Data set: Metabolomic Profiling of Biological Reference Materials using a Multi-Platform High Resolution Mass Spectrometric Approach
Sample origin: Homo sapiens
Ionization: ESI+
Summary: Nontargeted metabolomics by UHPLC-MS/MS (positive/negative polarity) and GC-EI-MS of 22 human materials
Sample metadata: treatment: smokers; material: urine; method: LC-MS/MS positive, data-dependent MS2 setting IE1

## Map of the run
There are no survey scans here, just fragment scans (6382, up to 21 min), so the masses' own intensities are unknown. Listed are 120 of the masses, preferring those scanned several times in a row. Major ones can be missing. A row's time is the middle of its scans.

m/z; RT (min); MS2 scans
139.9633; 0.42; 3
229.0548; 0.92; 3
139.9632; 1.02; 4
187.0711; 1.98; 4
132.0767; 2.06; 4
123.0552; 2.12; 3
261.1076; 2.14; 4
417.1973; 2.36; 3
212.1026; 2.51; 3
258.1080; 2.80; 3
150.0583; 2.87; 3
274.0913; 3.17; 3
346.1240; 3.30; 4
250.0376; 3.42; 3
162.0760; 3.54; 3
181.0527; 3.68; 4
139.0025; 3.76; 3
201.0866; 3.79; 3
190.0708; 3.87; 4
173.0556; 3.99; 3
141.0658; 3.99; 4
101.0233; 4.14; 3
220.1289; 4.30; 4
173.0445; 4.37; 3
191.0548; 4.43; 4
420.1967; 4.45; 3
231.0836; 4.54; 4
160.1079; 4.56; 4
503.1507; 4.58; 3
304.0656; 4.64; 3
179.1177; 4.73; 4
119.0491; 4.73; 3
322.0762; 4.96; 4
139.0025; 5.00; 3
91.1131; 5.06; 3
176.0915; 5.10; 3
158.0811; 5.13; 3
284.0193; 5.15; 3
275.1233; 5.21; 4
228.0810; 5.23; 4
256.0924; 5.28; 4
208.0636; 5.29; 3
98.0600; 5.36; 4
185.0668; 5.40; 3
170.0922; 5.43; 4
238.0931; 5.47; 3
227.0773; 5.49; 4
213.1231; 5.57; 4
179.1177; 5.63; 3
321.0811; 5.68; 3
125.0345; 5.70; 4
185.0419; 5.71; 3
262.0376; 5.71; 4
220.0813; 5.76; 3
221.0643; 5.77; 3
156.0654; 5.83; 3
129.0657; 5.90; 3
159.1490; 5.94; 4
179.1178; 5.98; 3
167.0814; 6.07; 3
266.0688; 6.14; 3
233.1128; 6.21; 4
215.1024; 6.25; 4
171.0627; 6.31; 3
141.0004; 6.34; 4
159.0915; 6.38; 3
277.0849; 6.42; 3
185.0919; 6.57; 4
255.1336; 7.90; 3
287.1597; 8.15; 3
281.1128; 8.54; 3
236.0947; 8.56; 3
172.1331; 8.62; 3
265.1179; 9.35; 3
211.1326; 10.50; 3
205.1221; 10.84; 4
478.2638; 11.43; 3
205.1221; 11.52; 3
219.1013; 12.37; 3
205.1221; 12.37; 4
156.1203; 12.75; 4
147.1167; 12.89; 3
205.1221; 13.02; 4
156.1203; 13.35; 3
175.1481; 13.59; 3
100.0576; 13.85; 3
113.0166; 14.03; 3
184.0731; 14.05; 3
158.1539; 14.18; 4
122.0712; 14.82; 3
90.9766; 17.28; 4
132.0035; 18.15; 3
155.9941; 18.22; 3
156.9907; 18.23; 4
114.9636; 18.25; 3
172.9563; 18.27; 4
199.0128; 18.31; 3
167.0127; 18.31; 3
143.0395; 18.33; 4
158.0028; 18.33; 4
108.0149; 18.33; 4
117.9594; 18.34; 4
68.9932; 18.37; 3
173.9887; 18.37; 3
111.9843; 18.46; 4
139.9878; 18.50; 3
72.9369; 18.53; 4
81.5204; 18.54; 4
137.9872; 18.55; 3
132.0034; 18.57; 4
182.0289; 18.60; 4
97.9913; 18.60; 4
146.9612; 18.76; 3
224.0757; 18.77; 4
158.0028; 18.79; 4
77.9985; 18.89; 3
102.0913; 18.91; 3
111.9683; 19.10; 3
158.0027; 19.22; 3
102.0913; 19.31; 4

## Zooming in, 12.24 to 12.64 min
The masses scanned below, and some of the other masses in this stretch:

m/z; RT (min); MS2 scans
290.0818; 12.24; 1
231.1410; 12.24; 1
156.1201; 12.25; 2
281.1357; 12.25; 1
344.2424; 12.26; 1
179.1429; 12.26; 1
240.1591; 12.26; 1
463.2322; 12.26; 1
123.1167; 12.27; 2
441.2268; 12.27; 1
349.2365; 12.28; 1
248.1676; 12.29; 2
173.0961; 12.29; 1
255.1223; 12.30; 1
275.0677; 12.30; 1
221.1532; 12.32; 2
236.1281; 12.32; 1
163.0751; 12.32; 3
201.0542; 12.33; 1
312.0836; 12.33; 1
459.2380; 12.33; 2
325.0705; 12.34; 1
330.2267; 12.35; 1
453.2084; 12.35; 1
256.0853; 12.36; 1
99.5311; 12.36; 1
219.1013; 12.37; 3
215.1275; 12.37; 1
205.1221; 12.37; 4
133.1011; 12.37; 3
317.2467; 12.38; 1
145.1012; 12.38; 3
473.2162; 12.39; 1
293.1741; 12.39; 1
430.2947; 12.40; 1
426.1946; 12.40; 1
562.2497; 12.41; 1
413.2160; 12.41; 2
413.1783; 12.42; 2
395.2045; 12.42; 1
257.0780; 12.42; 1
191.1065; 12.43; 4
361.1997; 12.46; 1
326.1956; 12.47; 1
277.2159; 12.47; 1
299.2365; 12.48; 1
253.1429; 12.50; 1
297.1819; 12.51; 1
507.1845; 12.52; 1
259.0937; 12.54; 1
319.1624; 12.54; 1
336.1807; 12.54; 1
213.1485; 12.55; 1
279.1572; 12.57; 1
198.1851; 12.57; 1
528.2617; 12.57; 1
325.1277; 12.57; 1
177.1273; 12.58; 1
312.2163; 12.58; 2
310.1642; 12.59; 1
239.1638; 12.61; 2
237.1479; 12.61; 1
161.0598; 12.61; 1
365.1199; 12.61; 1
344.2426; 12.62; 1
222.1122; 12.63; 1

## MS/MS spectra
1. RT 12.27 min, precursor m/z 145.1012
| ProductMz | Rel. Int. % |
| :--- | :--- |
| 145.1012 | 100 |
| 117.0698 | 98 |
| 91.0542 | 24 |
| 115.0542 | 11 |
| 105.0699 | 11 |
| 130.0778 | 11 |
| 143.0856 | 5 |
The ion is C11H13+.
Peaks: 91.0542: C7H7+ (C4H6 lost); 105.0699: C8H9+ (C3H4 lost); 115.0542: C9H7+ (C2H6 lost); 117.0698: C9H9+ (C2H4 lost); 130.0778: C10H10+•; 145.1012: C11H13+ precursor

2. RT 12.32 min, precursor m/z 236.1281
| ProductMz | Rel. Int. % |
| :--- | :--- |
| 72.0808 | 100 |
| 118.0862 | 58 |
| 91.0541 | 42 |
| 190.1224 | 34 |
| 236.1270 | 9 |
C13H17NO3, [M+H]+, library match (level 2). SMILES O=C(O)C(NC(=O)Cc1ccccc1)C(C)C.
Peaks: 72.0808: C4H10N+ valine immonium; 91.0541: C7H7+ benzyl/tropylium; 118.0862: C5H12NO2+ (*NC(C(=O)O)C(C)C); 190.1224: C12H16NO+ (CH2O2 lost); 236.1270: C13H18NO3+ precursor

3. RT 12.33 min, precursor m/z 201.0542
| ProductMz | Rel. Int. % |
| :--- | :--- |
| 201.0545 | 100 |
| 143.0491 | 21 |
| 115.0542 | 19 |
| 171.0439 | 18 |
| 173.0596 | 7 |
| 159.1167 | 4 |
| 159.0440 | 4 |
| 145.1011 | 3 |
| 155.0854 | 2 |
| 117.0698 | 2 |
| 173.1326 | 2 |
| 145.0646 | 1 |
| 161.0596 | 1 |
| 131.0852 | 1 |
The ion is C12H9O3+.
Peaks: 115.0542: C9H7+ (C3H2O3 lost); 117.0698: C9H9+ (C3O3 lost); 143.0491: C10H7O+ (C2H2O2 lost); 145.0646: C10H9O+ (C2O2 lost); 159.0440: C10H7O2+ (C2H2O lost); 171.0439: C11H7O2+ (CH2O lost); 173.0596: C11H9O2+ (CO lost); 201.0545: C12H9O3+ precursor

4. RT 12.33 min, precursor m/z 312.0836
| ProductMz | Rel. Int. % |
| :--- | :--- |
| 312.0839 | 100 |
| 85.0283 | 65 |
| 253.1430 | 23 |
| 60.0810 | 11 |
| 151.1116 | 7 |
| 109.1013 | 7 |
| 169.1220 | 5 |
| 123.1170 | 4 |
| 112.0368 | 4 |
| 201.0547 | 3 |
Fragments with one fitting formula: 109.1013 C8H13+, 85.0283 C4H5O2+, 60.0810 C3H10N+. Often a marker: 85.0283 (the acylcarnitine marker); isomers are possible.

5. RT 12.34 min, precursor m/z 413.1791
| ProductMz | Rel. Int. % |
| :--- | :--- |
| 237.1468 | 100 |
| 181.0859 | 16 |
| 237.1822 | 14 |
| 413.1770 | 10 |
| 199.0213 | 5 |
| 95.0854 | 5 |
Ion C18H30NaO9+, likely [M+Na]+ of C18H30O9; structure open.
Peaks: 95.0854: C7H11+; 181.0859: C10H13O3+; 199.0213: C6H8NaO6+; 237.1468: C12H22NaO3+; 237.1822: C13H26NaO2+; 413.1770: C18H30NaO9+ precursor

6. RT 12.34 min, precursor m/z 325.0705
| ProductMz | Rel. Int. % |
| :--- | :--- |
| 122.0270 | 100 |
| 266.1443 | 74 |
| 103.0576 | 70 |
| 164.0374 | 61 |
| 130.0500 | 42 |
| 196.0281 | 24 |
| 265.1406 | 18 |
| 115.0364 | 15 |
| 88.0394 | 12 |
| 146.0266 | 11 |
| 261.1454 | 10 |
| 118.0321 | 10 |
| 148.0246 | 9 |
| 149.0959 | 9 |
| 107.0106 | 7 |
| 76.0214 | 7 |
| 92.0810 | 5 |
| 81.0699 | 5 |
Tentatively CSCCCCNC(=S)SCC(NC(C)=O)C(=O)O (C11H20N2O3S3, [M+H]+). Likely class: Carboxylic acids and derivatives.
Peaks: 76.0214: C2H6NS+; 81.0699: C6H9+; 88.0394: C3H6NO2+; 103.0576: C5H11S+; 118.0321: C4H8NOS+; 122.0270: C3H8NO2S+; 130.0500: C5H8NO3+; 146.0266: C5H8NO2S+; 148.0246: C5H10NS2+; 149.0959: C10H13O+; 164.0374: C5H10NO3S+; 196.0281: C6H14NS3+
Structure candidates for C11H20N2O3S3 [M+H]+, most likely first: CSCCCCNC(=S)SCC(NC(C)=O)C(=O)O: 0.59; something else: 0.41

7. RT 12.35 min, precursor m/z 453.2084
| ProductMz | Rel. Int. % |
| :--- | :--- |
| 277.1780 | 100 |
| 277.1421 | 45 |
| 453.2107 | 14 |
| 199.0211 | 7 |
Ion C21H34NaO9+, likely [M+Na]+ of C21H34O9; structure open.
Peaks: 199.0211: C6H8NaO6+; 277.1780: C15H26NaO3+; 453.2107: C21H34NaO9+ precursor

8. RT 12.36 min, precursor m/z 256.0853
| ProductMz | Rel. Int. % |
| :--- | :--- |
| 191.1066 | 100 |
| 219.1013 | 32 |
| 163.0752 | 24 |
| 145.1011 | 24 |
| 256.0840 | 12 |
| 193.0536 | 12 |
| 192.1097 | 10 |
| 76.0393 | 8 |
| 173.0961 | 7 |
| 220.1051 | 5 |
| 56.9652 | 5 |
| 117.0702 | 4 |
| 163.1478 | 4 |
Fragments with one fitting formula: 76.0393 C2H6NO2+.

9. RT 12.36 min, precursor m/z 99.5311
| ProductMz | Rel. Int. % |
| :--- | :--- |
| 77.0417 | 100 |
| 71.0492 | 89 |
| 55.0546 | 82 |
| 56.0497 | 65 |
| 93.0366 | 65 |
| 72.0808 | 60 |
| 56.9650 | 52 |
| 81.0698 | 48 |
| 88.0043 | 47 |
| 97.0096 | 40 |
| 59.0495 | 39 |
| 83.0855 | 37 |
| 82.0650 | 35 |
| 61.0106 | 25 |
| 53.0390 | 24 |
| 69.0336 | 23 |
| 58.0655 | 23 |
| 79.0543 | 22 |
No annotation.

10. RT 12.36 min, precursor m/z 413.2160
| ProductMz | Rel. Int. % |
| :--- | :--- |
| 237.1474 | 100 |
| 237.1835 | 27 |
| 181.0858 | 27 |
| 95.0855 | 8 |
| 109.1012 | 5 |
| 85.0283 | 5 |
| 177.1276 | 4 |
Neutral losses: C6H8O6 to 237.1835. Fragments with one fitting formula: 95.0855 C7H11+.

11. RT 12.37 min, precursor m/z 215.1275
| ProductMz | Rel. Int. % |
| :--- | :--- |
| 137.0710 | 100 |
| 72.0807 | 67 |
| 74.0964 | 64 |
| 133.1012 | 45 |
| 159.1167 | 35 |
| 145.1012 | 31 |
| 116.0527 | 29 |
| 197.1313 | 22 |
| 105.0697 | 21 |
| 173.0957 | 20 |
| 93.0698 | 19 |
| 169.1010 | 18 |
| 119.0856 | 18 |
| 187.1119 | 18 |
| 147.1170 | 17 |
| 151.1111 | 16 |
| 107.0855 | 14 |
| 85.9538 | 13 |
Tentative composition C11H19O4+. Another ion of the same compound would help confirm this.

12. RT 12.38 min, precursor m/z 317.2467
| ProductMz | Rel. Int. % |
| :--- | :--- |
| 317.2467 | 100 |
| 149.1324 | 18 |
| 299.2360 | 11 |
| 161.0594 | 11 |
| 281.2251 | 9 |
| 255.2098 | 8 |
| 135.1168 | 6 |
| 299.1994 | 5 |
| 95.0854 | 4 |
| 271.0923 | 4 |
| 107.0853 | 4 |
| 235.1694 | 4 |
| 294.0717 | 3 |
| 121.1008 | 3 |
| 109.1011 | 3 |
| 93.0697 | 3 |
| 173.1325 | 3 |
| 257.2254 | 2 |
The ion is C21H33O2+. Likely class: Steroids and steroid derivatives.
Peaks: 93.0697: C7H9+; 95.0854: C7H11+; 107.0853: C8H11+; 109.1011: C8H13+; 121.1008: C9H13+; 135.1168: C10H15+; 149.1324: C11H17+; 161.0594: C10H9O2+; 173.1325: C13H17+; 235.1694: C15H23O2+ (C6H10 lost); 255.2098: C19H27+ (C2H6O2 lost); 257.2254: C19H29+ (C2H4O2 lost); 299.2360: C21H31O+ (H2O lost); 317.2467: C21H33O2+ precursor

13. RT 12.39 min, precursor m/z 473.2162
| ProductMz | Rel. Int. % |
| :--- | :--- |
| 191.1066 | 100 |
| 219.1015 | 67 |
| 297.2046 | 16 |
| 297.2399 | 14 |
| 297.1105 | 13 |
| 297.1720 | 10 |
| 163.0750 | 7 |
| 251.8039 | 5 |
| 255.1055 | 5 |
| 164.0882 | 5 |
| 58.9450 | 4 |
Tentative composition C26H33O8+.
Peaks: 163.0750: C10H11O2+; 191.1066: C12H15O2+; 219.1015: C13H15O3+

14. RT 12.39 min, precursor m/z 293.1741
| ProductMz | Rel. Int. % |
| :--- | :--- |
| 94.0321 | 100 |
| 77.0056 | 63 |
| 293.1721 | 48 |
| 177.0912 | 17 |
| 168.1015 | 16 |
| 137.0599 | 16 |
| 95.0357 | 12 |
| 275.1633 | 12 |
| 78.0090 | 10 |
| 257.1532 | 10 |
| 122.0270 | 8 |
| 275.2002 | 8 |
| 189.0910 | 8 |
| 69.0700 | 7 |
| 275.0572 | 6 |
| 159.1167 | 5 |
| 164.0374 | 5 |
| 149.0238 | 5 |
Neutral losses: H2O to 275.1633. Fragments with one fitting formula: 159.1167 C12H15+, 137.0599 C8H9O2+, 69.0700 C5H9+.

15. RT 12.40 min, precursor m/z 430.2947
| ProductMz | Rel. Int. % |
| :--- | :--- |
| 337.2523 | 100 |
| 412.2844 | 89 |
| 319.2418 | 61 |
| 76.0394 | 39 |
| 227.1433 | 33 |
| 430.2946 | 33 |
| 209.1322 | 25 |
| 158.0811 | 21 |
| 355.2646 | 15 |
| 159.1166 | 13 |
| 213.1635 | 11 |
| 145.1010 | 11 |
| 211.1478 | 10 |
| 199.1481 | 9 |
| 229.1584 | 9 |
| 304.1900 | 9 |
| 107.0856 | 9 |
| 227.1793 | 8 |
glycocholic acid, C26H43NO6, [M+H-2H2O]+, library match (level 2). SMILES C(CC(=O)NCC(=O)O)C(C)C1CCC2C3C(O)CC4CC(O)CCC4(C)C3CC(O)C12C. Compound class: Lipids and lipid-like molecules / Steroids and steroid derivatives.
Peaks: 76.0394: C2H6NO2+; 107.0856: C8H11+; 145.1010: C11H13+; 158.0811: C7H12NO3+ (*C(C)CCC(=O)NCC(=O)O); 159.1166: C12H15+; 199.1481: C15H19+; 209.1322: C16H17+; 211.1478: C16H19+; 213.1635: C16H21+; 227.1433: C16H19O+; 227.1793: C17H23+; 229.1584: C16H21O+; 319.2418: C24H31+; 337.2523: C24H33O+ (C2H7NO3 lost); 412.2844: C26H38NO3+ (H2O lost); 430.2946: C26H40NO4+ precursor

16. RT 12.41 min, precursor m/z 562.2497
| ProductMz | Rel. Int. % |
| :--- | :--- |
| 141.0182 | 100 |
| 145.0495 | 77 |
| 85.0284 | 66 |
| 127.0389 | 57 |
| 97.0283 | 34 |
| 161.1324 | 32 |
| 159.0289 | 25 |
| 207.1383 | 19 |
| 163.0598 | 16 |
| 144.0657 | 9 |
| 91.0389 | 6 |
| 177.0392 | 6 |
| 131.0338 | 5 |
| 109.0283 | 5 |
Ion C25H40NO13+, likely [M+NH4]+ of C25H36O13; structure open. Likely class: Organooxygen compounds.
Peaks: 85.0284: C4H5O2+; 91.0389: C3H7O3+; 97.0283: C5H5O2+; 109.0283: C6H5O2+; 127.0389: C6H7O3+; 131.0338: C5H7O4+; 141.0182: C6H5O4+; 145.0495: C6H9O4+; 159.0289: C6H7O5+; 161.1324: C12H17+; 163.0598: C6H11O5+; 177.0392: C6H9O6+; 207.1383: C13H19O2+

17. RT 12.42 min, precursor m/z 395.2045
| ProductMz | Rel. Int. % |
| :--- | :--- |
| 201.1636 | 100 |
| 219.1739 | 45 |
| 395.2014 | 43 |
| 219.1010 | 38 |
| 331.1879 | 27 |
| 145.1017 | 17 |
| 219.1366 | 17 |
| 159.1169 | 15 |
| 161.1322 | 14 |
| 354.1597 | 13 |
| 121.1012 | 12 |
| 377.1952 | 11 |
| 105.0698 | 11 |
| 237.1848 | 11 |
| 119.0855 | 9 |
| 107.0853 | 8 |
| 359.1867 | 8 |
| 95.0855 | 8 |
Tentative composition C21H31O7+.
Peaks: 95.0855: C7H11+; 105.0698: C8H9+; 107.0853: C8H11+; 119.0855: C9H11+; 121.1012: C9H13+; 145.1017: C11H13+; 159.1169: C12H15+; 161.1322: C12H17+; 201.1636: C15H21+; 219.1010: C13H15O3+; 219.1739: C15H23O+; 237.1848: C15H25O2+; 377.1952: C21H29O6+ (H2O lost)

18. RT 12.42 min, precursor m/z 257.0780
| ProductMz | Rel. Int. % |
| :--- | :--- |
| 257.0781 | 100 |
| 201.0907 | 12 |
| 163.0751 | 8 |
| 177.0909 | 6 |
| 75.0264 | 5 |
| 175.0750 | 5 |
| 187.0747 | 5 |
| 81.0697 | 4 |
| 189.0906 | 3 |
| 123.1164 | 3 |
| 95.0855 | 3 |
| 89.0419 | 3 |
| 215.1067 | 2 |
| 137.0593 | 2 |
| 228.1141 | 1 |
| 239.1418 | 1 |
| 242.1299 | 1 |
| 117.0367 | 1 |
Tentative composition C13H14NaO4+.
Peaks: 81.0697: C6H9+; 95.0855: C7H11+; 137.0593: C8H9O2+; 163.0751: C10H11O2+ (C3H3NaO2 lost); 175.0750: C11H11O2+ (C2H3NaO2 lost); 177.0909: C11H13O2+ (C2HNaO2 lost); 187.0747: C12H11O2+ (CH3NaO2 lost); 189.0906: C12H13O2+ (CHNaO2 lost); 257.0781: C13H14NaO4+ precursor

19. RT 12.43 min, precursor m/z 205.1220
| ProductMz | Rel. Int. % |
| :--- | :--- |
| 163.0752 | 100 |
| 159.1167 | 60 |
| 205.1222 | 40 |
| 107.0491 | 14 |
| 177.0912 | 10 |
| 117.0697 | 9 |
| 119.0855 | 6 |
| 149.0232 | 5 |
The ion is C13H17O2+. Likely class: Phenylpropanoic acids.
Peaks: 107.0491: C7H7O+ (C6H10O lost); 117.0697: C9H9+ (C4H8O2 lost); 119.0855: C9H11+ (C4H6O2 lost); 159.1167: C12H15+ (CH2O2 lost); 163.0752: C10H11O2+ (C3H6 lost); 177.0912: C11H13O2+ (C2H4 lost); 205.1222: C13H17O2+ precursor

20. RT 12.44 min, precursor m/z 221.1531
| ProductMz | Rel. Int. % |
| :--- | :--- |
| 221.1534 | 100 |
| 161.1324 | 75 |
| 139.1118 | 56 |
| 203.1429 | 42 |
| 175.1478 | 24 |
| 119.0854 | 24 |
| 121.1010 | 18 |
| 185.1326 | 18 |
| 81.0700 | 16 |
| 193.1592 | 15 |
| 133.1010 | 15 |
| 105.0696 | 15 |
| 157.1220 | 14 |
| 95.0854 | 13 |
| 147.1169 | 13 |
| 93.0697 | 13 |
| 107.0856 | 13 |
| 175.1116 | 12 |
The ion is C14H21O2+.
Peaks: 81.0700: C6H9+; 93.0697: C7H9+; 95.0854: C7H11+; 105.0696: C8H9+; 107.0856: C8H11+; 119.0854: C9H11+; 121.1010: C9H13+; 133.1010: C10H13+ (C4H8O2 lost); 139.1118: C9H15O+ (C5H6O lost); 147.1169: C11H15+ (C3H6O2 lost); 157.1220: C9H17O2+ (C5H4 lost); 161.1324: C12H17+ (C2H4O2 lost); 175.1116: C12H15O+ (C2H6O lost); 175.1478: C13H19+ (CH2O2 lost); 185.1326: C14H17+ (2 H2O lost); 193.1592: C13H21O+ (CO lost); 203.1429: C14H19O+ (H2O lost); 221.1534: C14H21O2+ precursor

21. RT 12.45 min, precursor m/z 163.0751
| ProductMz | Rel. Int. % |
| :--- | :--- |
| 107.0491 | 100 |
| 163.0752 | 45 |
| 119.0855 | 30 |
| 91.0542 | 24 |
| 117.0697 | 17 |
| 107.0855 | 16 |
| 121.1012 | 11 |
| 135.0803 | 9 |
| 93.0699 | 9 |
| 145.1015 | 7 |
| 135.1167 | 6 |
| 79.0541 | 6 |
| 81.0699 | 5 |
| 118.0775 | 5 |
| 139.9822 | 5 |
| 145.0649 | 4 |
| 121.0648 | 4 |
The ion is C10H11O2+.
Peaks: 79.0541: C6H7+ (C4H4O2 lost); 81.0699: C6H9+ (C4H2O2 lost); 91.0542: C7H7+ (C3H4O2 lost); 93.0699: C7H9+ (C3H2O2 lost); 107.0491: C7H7O+ (C3H4O lost); 107.0855: C8H11+ (C2O2 lost); 117.0697: C9H9+ (CH2O2 lost); 119.0855: C9H11+ (CO2 lost); 121.0648: C8H9O+ (C2H2O lost); 135.0803: C9H11O+ (CO lost); 145.0649: C10H9O+ (H2O lost); 163.0752: C10H11O2+ precursor

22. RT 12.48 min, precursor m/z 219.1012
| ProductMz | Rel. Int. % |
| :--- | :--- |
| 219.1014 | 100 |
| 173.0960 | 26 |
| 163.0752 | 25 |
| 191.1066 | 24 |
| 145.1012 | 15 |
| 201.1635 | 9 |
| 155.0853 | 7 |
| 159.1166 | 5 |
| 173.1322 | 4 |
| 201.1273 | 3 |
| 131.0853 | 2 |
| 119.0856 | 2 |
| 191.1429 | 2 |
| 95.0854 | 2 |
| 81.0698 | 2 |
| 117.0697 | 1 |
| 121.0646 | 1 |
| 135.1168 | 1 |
The ion is C13H15O3+. Likely class: Phenylpropanoic acids.
Peaks: 81.0698: C6H9+; 95.0854: C7H11+; 117.0697: C9H9+; 119.0856: C9H11+; 121.0646: C8H9O+ (C5H6O2 lost); 131.0853: C10H11+ (C3H4O3 lost); 135.1168: C10H15+ (C3O3 lost); 145.1012: C11H13+ (C2H2O3 lost); 155.0853: C12H11+ (CH2O2 + H2O lost); 163.0752: C10H11O2+ (C3H4O lost); 173.0960: C12H13O+ (CH2O2 lost); 191.1066: C12H15O2+ (CO lost); 219.1014: C13H15O3+ precursor

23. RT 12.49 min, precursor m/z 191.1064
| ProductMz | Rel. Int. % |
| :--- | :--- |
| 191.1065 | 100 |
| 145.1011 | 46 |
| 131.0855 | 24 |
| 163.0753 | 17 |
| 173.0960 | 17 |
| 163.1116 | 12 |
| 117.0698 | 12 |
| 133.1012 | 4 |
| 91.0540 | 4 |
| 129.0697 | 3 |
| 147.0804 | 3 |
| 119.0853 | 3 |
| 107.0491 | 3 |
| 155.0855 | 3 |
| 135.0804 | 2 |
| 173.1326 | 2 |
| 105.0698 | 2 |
The ion is C12H15O2+. Possibly formed in the source.
Peaks: 91.0540: C7H7+; 105.0698: C8H9+ (C4H6O2 lost); 107.0491: C7H7O+ (C5H8O lost); 117.0698: C9H9+ (C3H6O2 lost); 119.0853: C9H11+ (C3H4O2 lost); 129.0697: C10H9+ (C2H6O2 lost); 131.0855: C10H11+ (C2H4O2 lost); 133.1012: C10H13+ (C2H2O2 lost); 135.0804: C9H11O+ (C3H4O lost); 145.1011: C11H13+ (CH2O2 lost); 147.0804: C10H11O+ (C2H4O lost); 155.0855: C12H11+ (2 H2O lost); 163.0753: C10H11O2+ (C2H4 lost); 163.1116: C11H15O+ (CO lost); 173.0960: C12H13O+ (H2O lost); 191.1065: C12H15O2+ precursor

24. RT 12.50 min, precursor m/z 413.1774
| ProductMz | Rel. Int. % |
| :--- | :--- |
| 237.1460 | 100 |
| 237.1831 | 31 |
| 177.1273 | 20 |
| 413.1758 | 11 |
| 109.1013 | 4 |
Ion C18H30NaO9+, likely [M+Na]+ of C18H30O9; structure open.
Peaks: 109.1013: C8H13+; 177.1273: C12H17O+; 237.1460: C12H22NaO3+; 237.1831: C13H26NaO2+; 413.1758: C18H30NaO9+ precursor

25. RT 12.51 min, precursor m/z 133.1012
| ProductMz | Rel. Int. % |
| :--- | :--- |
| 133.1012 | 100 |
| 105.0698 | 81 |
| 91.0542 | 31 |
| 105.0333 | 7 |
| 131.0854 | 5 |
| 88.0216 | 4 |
The ion is C10H13+.
Peaks: 91.0542: C7H7+ (C3H6 lost); 105.0698: C8H9+ (C2H4 lost); 133.1012: C10H13+ precursor

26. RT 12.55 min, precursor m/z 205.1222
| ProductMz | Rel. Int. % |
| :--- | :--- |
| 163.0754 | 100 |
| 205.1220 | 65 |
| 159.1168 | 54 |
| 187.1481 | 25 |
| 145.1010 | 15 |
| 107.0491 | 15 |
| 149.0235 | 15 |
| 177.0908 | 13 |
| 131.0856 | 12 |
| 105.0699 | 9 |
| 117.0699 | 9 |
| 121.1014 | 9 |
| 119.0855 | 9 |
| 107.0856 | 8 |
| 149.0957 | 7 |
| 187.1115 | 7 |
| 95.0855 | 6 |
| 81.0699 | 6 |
The ion is C13H17O2+.
Peaks: 81.0699: C6H9+; 95.0855: C7H11+; 105.0699: C8H9+; 107.0491: C7H7O+ (C6H10O lost); 107.0856: C8H11+ (C5H6O2 lost); 117.0699: C9H9+ (C4H8O2 lost); 119.0855: C9H11+ (C4H6O2 lost); 121.1014: C9H13+ (C4H4O2 lost); 131.0856: C10H11+ (C3H6O2 lost); 145.1010: C11H13+ (C2H4O2 lost); 149.0957: C10H13O+ (C3H4O lost); 159.1168: C12H15+ (CH2O2 lost); 163.0754: C10H11O2+ (C3H6 lost); 177.0908: C11H13O2+ (C2H4 lost); 187.1115: C13H15O+ (H2O lost); 205.1220: C13H17O2+ precursor

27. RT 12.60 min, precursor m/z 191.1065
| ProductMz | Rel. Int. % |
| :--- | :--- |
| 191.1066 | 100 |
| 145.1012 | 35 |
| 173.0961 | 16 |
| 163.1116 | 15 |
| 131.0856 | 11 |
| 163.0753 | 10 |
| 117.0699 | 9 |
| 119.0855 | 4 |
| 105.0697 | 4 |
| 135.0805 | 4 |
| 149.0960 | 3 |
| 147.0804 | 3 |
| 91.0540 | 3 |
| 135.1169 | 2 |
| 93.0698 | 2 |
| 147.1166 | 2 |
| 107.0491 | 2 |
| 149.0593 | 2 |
The ion is C12H15O2+.
Peaks: 91.0540: C7H7+; 93.0698: C7H9+ (C5H6O2 lost); 105.0697: C8H9+ (C4H6O2 lost); 107.0491: C7H7O+ (C5H8O lost); 117.0699: C9H9+ (C3H6O2 lost); 119.0855: C9H11+ (C3H4O2 lost); 131.0856: C10H11+ (C2H4O2 lost); 135.0805: C9H11O+ (C3H4O lost); 135.1169: C10H15+ (C2O2 lost); 145.1012: C11H13+ (CH2O2 lost); 147.0804: C10H11O+ (C2H4O lost); 147.1166: C11H15+ (CO2 lost); 149.0593: C9H9O2+ (C3H6 lost); 149.0960: C10H13O+ (C2H2O lost); 163.0753: C10H11O2+ (C2H4 lost); 163.1116: C11H15O+ (CO lost); 173.0961: C12H13O+ (H2O lost); 191.1066: C12H15O2+ precursor
Structure candidates, most likely first: CCC=Cc1oc(O)c2c1CCC=C2 as [M+H]+: 0.09; O=C1CC2CCC(=O)C2CC=CCCO1 as [M+H-H2O]+: 0.05; O=C(O)CCCCCCC1=CC=CC1=O as [M+H-H2O]+ (in silico): 0.04; something else: 0.82

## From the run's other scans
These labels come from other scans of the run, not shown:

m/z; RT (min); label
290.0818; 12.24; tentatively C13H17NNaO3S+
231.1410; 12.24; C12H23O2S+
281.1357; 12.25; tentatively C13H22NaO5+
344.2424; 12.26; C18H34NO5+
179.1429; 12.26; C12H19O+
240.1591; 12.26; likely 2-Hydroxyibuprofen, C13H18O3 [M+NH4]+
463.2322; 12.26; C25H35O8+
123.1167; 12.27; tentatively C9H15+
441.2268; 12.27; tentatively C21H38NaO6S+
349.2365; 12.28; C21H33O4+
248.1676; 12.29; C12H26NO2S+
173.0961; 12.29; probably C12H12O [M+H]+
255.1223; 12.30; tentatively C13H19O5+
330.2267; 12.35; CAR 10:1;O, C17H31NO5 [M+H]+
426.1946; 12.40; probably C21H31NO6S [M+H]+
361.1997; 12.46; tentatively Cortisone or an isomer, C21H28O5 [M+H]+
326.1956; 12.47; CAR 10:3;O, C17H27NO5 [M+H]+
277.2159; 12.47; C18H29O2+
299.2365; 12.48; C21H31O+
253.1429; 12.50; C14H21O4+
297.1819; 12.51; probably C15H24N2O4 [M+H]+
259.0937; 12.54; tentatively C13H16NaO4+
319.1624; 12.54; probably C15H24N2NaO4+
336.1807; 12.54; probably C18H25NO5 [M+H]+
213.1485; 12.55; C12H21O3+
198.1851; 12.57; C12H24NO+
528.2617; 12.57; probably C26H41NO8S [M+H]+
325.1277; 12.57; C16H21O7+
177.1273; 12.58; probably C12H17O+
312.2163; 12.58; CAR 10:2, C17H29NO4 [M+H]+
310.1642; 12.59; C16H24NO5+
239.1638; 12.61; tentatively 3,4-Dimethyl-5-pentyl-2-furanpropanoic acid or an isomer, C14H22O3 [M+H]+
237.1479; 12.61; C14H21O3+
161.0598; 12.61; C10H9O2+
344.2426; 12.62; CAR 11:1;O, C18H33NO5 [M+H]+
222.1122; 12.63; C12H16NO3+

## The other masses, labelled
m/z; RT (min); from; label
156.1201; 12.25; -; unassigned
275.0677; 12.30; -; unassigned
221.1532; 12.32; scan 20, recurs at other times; C14H21O2+ (perhaps background, or a peak's tail)
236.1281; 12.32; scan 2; putatively CC(C)C(NC(=O)Cc1ccccc1)C(=O)O, C13H17NO3 [M+H]+
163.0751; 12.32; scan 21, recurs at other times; C10H11O2+ (perhaps background, or a peak's tail)
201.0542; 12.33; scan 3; C12H9O3+
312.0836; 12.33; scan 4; unassigned
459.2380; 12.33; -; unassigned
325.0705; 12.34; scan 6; tentatively CSCCCCNC(=S)SCC(NC(C)=O)C(=O)O, C11H20N2O3S3 [M+H]+
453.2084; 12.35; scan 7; probably C21H34O9 [M+Na]+
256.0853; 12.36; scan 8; unassigned
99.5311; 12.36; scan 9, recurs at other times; unassigned (perhaps background, or a peak's tail)
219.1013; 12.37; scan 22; C13H15O3+
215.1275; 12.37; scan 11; tentatively C11H19O4+
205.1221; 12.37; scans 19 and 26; C13H17O2+
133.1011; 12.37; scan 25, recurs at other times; C10H13+ (perhaps background, or a peak's tail)
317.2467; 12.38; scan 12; C21H33O2+
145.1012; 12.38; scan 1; C11H13+
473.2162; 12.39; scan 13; tentatively C26H33O8+
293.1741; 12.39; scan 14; unassigned
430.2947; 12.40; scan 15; putatively glycocholic acid, C26H43NO6 [M+H-2H2O]+
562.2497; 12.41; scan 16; probably C25H36O13 [M+NH4]+
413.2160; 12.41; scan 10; unassigned
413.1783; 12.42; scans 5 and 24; probably C18H30O9 [M+Na]+
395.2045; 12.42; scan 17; tentatively C21H31O7+
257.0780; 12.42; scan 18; tentatively C13H14NaO4+
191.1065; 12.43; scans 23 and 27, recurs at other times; C12H15O2+ (perhaps background, or a peak's tail)
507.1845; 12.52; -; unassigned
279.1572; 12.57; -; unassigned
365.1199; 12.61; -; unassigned